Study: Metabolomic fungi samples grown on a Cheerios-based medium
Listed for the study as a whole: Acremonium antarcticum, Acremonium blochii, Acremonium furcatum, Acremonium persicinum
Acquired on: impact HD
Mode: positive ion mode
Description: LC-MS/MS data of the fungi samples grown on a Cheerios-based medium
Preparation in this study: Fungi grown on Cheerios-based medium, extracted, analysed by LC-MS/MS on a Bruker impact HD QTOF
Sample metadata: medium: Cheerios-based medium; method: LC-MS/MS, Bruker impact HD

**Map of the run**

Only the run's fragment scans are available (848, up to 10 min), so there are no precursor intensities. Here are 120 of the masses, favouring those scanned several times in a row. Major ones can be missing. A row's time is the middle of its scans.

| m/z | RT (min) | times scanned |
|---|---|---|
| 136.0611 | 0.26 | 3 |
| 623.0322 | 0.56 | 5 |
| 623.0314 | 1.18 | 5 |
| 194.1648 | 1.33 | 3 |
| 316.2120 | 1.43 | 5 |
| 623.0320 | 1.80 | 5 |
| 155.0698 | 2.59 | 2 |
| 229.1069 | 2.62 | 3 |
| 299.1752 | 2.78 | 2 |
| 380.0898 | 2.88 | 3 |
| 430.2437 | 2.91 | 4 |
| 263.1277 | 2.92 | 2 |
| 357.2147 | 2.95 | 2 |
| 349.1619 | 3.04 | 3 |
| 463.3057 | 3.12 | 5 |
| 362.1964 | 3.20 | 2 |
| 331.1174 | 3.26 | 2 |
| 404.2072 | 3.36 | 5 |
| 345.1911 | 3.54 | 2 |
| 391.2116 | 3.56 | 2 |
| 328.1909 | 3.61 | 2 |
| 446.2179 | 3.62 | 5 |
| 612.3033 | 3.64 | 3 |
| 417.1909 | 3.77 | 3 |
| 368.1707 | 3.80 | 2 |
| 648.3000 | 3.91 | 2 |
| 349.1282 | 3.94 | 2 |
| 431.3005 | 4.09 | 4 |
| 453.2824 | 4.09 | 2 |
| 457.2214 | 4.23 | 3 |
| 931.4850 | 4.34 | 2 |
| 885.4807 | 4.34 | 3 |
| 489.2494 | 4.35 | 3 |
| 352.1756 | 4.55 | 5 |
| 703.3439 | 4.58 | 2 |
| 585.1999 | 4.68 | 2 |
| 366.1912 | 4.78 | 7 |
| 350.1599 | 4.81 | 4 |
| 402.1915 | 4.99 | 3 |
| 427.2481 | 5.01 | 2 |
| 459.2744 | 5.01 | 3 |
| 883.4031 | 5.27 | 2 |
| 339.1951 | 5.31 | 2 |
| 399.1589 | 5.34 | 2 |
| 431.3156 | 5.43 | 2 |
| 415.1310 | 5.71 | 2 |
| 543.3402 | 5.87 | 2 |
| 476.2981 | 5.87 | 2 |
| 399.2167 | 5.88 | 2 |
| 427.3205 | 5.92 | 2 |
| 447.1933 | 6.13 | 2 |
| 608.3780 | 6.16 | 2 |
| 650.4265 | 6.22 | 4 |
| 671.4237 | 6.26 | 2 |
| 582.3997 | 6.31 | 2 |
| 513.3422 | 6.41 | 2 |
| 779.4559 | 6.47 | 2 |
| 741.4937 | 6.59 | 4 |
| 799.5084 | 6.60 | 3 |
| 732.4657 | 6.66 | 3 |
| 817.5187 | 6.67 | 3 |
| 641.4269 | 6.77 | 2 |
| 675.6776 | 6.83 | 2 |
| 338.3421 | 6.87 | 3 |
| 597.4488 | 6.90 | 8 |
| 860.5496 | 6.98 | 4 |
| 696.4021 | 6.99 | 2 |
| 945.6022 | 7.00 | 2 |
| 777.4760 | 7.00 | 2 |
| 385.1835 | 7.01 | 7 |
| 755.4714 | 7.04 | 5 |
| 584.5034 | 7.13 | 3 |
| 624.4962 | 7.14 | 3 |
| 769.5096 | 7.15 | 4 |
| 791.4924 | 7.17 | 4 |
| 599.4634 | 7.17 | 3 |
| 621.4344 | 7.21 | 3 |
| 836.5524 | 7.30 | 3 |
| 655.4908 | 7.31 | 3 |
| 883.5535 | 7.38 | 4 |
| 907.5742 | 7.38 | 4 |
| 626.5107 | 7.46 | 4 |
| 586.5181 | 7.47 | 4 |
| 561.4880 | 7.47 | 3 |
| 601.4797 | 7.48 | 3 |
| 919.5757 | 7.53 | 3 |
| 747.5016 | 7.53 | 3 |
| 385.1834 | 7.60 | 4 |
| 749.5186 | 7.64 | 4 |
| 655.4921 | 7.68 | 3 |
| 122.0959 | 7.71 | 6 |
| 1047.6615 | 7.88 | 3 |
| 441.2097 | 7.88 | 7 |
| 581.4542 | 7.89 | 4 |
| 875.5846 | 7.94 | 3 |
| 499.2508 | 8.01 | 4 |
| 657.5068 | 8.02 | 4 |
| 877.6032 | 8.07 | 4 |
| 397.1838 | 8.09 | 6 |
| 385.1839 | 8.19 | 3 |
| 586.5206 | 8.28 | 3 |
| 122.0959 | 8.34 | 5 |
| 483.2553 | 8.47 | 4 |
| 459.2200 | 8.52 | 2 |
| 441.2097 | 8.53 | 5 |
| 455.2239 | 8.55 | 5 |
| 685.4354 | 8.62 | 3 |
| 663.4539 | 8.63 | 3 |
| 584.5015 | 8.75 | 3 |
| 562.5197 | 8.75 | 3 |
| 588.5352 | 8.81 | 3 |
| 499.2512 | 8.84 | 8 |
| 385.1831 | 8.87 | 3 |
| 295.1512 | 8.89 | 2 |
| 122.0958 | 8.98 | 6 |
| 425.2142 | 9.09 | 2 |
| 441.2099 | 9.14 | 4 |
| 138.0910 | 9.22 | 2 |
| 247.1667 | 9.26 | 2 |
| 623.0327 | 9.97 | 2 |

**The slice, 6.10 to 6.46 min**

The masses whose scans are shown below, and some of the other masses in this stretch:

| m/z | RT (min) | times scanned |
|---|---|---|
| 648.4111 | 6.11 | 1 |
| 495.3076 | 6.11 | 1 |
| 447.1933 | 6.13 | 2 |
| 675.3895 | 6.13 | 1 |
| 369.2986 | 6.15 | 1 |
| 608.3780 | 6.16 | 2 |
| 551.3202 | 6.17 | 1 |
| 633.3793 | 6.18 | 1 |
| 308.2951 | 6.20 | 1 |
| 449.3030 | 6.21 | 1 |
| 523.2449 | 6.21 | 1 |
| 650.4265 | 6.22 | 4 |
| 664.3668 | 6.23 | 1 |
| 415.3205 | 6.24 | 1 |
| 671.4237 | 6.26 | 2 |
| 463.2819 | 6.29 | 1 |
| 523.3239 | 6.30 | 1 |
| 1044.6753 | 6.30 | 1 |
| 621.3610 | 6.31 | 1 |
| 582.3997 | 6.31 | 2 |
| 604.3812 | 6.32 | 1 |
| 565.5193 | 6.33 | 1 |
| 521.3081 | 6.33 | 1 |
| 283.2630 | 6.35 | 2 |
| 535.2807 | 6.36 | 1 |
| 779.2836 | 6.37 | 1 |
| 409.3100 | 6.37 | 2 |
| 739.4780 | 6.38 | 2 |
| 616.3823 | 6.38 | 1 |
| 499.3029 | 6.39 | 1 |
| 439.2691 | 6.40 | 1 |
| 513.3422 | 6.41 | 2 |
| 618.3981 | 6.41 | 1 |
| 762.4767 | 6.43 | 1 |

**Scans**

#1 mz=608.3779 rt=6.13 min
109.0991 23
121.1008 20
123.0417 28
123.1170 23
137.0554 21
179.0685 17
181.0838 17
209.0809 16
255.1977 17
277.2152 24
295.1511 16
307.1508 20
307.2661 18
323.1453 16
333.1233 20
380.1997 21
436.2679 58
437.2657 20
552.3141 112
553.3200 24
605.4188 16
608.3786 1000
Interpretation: Precursor loses C4H8 to 552.3141. By mass alone: 123.1170 C9H15+, 121.1008 C9H13+. No formula scored well. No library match.

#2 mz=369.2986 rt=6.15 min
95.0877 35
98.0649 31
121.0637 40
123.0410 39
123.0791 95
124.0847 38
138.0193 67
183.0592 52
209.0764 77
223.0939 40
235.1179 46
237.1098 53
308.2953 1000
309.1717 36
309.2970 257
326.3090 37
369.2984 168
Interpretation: Tentative composition C22H41O4+. A better scan would help confirm this.

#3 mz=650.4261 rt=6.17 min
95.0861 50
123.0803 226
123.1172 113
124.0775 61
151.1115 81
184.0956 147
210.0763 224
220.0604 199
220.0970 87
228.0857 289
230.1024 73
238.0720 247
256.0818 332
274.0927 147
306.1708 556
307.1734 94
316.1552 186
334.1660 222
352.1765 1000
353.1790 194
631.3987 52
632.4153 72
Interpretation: Tentative composition C36H60NO9+. Another ion of the same compound would help confirm this.

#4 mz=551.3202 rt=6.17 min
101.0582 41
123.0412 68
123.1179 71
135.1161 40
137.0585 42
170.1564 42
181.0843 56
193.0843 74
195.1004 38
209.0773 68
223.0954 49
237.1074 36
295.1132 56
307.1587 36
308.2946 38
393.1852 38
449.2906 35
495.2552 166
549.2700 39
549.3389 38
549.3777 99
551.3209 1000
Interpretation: Precursor loses C4H8 to 495.2552. By mass alone: 135.1161 C10H15+. No formula scored well. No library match.

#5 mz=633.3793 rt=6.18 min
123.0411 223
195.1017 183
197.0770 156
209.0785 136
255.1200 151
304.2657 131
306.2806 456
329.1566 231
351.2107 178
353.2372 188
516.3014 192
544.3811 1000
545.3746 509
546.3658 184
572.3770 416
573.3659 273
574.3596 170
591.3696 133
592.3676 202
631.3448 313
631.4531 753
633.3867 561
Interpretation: No formula scored well. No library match.

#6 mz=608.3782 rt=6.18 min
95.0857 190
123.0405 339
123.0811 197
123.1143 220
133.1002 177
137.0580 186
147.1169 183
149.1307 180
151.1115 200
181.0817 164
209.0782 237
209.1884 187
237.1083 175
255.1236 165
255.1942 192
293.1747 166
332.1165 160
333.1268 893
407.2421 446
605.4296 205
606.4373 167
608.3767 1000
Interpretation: By mass alone: 151.1115 C10H15O+, 147.1169 C11H15+, 133.1002 C10H13+, 95.0857 C7H11+. No formula scored well. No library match.

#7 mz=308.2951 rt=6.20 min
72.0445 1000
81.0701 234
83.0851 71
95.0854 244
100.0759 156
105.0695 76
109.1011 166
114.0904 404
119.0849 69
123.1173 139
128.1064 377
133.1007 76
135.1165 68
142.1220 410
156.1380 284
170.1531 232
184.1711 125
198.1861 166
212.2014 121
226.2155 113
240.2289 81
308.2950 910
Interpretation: Ion formula C20H38NO+; adduct and structure open. Confidence 1.00.
Annotated peaks: 72.0445 C3H6NO+; 81.0701 C6H9+; 83.0851 C6H11+; 95.0854 C7H11+; 100.0759 C5H10NO+; 105.0695 C8H9+; 109.1011 C8H13+; 114.0904 C6H12NO+; 119.0849 C9H11+; 128.1064 C7H14NO+; 133.1007 C10H13+; 135.1165 C10H15+; 142.1220 C8H16NO+; 156.1380 C9H18NO+; 170.1531 C10H20NO+; 226.2155 C14H28NO+ loss of C6H10; 308.2950 C20H38NO+ (precursor)

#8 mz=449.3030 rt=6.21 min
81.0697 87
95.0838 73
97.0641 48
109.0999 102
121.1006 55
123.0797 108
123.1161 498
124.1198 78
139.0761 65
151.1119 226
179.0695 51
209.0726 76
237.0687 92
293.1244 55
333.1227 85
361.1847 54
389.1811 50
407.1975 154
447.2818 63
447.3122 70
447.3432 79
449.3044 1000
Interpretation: By mass alone: 123.1161 C9H15+, 121.1006 C9H13+, 81.0697 C6H9+. No formula scored well. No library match.

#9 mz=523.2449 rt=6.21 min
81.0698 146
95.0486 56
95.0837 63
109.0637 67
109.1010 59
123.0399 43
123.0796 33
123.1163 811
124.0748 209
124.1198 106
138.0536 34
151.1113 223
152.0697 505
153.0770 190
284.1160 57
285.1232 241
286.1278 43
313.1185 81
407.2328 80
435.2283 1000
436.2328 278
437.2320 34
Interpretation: By mass alone: 151.1113 C10H15O+, 123.1163 C9H15+, 109.1010 C8H13+, 95.0486 C6H7O+, 81.0698 C6H9+. No formula scored well. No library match.

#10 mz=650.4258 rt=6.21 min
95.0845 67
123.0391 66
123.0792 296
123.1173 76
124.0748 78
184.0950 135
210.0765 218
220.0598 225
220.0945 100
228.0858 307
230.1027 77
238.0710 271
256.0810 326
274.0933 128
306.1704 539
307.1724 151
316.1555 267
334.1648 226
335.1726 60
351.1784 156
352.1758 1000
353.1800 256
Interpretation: By mass alone: 95.0845 C7H11+. No formula scored well. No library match.

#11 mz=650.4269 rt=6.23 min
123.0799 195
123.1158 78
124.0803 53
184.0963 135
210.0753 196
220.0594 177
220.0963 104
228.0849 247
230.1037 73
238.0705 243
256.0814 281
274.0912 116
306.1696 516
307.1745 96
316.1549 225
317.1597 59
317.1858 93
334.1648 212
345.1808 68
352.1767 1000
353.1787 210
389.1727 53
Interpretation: By mass alone: 123.1158 C9H15+, 123.0799 C8H11O+. No formula scored well. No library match.

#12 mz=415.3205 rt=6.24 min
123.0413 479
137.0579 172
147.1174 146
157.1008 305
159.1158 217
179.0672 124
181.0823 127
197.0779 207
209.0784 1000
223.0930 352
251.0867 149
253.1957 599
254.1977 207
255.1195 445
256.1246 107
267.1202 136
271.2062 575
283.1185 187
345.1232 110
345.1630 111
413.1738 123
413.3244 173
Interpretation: Ion formula C27H43O3+; adduct and structure open. A better scan would help confirm this. Some main peaks are unassigned, so the spectrum may be mixed.

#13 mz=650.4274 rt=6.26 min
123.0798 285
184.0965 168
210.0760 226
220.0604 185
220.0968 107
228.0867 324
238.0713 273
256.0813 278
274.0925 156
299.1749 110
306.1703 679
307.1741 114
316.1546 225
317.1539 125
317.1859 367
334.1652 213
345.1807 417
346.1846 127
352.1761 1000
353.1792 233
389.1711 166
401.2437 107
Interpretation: By mass alone: 123.0798 C8H11O+. No formula scored well. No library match.

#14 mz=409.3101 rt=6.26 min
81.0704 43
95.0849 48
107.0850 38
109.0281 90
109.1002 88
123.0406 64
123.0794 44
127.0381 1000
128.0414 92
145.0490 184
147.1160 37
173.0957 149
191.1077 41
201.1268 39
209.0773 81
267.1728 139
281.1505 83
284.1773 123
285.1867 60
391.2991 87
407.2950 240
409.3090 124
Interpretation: Tentative composition C28H41O2+. A better scan would help confirm this. Some main peaks are unassigned, so the spectrum may be mixed.

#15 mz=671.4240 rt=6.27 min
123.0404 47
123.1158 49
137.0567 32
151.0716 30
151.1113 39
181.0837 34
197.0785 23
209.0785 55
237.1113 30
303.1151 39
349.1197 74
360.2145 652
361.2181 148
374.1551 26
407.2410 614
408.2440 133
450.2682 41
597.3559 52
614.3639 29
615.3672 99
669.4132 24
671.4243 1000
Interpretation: By mass alone: 151.1113 C10H15O+, 123.1158 C9H15+. No formula scored well. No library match.

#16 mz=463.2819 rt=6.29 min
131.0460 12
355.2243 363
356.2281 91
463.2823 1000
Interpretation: Ion C28H40NaO4+, likely [M+Na]+ of C28H40O4; structure open. Confidence 0.76.
Ranked candidates for C28H40O4 [M+Na]+: 48% Jiangxienone, CC(C)C(C)C=CC(C)C1CCC2C(=CC(=O)OC3(C)CCC=CC3=O)C(=O)CCC21C; 52% not listed

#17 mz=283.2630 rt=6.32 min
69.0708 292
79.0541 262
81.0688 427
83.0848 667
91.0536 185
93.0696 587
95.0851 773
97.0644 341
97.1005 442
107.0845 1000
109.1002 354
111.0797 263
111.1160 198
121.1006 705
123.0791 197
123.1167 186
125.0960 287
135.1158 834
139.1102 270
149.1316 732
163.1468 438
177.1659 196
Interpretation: Ion C18H35O2+, likely [M+H]+ of C18H34O2; structure open. Confidence 0.85.
Annotated peaks: 79.0541 C6H7+; 81.0688 C6H9+; 83.0848 C6H11+; 91.0536 C7H7+; 93.0696 C7H9+; 95.0851 C7H11+; 97.0644 C6H9O+; 97.1005 C7H13+; 107.0845 C8H11+; 109.1002 C8H13+; 111.0797 C7H11O+; 111.1160 C8H15+; 121.1006 C9H13+; 123.0791 C8H11O+; 123.1167 C9H15+; 125.0960 C8H13O+; 135.1158 C10H15+; 149.1316 C11H17+

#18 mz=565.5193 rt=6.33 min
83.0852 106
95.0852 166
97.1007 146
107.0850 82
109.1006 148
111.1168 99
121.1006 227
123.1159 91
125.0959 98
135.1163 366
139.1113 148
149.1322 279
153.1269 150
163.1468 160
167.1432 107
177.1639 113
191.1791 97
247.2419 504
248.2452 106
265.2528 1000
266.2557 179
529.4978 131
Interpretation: Ion formula C36H69O4+; adduct and structure open. Confidence 1.00. Class: Fatty Acyls.
Annotated peaks: 83.0852 C6H11+; 95.0852 C7H11+; 97.1007 C7H13+; 107.0850 C8H11+; 109.1006 C8H13+; 111.1168 C8H15+; 121.1006 C9H13+; 123.1159 C9H15+; 125.0959 C8H13O+; 135.1163 C10H15+; 139.1113 C9H15O+; 149.1322 C11H17+; 153.1269 C10H17O+; 163.1468 C12H19+; 167.1432 C11H19O+; 177.1639 C13H21+; 191.1791 C14H23+; 247.2419 C18H31+; 265.2528 C18H33O+; 529.4978 C36H65O2+ loss of 2 H2O

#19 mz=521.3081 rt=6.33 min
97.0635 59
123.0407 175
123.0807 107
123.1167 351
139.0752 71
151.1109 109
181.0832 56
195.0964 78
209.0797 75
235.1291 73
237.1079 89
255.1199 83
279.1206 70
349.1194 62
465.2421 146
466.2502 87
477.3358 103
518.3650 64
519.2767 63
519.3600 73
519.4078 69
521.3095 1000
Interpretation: Precursor loses C4H8 to 465.2421. By mass alone: 139.0752 C8H11O2+, 123.1167 C9H15+. No formula scored well. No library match.

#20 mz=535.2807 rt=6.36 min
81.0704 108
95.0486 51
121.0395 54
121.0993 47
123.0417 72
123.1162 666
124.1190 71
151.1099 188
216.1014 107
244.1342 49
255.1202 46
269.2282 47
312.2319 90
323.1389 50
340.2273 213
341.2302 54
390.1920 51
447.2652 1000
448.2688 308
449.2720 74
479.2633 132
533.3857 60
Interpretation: By mass alone: 123.1162 C9H15+, 95.0486 C6H7O+. No formula scored well. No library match.

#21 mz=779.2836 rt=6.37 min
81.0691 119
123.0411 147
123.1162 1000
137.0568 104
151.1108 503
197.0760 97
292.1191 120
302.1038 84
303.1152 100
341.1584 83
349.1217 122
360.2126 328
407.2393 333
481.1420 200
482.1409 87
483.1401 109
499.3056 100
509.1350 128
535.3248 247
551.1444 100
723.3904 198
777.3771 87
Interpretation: By mass alone: 123.1162 C9H15+, 81.0691 C6H9+. No formula scored well. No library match.

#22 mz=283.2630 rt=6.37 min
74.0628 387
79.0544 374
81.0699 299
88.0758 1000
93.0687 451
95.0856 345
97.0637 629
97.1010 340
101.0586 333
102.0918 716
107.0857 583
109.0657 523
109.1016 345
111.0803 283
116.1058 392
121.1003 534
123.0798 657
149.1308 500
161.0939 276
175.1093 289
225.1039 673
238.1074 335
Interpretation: Tentative composition C18H35O2+. Some main peaks are unassigned, so the spectrum may be mixed.

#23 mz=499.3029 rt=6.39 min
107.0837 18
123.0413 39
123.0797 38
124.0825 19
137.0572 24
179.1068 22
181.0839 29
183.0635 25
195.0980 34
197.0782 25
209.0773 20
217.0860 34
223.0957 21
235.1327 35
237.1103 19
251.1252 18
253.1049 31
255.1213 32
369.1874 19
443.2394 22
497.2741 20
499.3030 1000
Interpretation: Tentative composition C28H44NaO6+. Confidence 0.69.
Annotated peaks: 123.0413 C5H8NaO2+; 123.0797 C8H11O+; 137.0572 C6H10NaO2+; 179.1068 C11H15O2+; 183.0635 C9H11O4+; 195.0980 C9H16NaO3+; 197.0782 C8H14NaO4+; 209.0773 C9H14NaO4+; 217.0860 C13H13O3+; 223.0957 C12H15O4+; 235.1327 C14H19O3+; 237.1103 C13H17O4+; 251.1252 C12H20NaO4+; 253.1049 C13H17O5+; 255.1213 C13H19O5+; 443.2394 C24H36NaO6+ loss of C4H8; 499.3030 C28H44NaO6+ (precursor)

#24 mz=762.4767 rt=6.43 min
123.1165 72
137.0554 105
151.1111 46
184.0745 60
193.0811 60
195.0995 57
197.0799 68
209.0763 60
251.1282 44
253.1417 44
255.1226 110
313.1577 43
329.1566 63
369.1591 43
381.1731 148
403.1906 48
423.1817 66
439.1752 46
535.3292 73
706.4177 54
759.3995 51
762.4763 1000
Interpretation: By mass alone: 151.1111 C10H15O+, 123.1165 C9H15+. No formula scored well. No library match.

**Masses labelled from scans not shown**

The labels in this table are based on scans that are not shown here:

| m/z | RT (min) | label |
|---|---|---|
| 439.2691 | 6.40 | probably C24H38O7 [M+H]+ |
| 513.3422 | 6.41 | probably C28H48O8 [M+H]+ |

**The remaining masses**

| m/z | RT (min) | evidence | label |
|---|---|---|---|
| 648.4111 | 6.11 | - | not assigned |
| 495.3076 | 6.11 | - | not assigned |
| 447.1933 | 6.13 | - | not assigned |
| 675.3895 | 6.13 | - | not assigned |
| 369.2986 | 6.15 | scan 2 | tentatively C22H41O4+ |
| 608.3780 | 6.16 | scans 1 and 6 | not assigned |
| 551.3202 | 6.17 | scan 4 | not assigned |
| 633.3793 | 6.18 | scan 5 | not assigned |
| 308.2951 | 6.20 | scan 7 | C20H38NO+ |
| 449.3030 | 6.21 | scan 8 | not assigned |
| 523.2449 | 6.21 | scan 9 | not assigned |
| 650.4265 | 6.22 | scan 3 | tentatively C36H60NO9+ |
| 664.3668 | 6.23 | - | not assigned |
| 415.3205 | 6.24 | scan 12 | probably C27H43O3+ (the spectrum may be mixed) |
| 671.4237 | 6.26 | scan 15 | not assigned |
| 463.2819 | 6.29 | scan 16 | probably C28H40O4 [M+Na]+ |
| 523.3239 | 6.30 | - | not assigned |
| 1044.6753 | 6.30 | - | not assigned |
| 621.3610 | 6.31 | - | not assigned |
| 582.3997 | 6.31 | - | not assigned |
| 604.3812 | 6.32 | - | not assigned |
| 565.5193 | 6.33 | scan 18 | C36H69O4+ |
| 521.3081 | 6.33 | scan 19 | not assigned |
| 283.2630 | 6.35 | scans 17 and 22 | probably C18H34O2 [M+H]+ |
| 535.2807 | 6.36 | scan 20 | not assigned |
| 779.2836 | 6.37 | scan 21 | not assigned |
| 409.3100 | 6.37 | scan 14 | tentatively C28H41O2+ (the spectrum may be mixed) |
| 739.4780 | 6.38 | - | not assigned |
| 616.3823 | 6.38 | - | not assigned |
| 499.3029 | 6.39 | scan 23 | tentatively C28H44NaO6+ |
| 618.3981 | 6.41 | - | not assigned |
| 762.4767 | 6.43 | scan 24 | not assigned |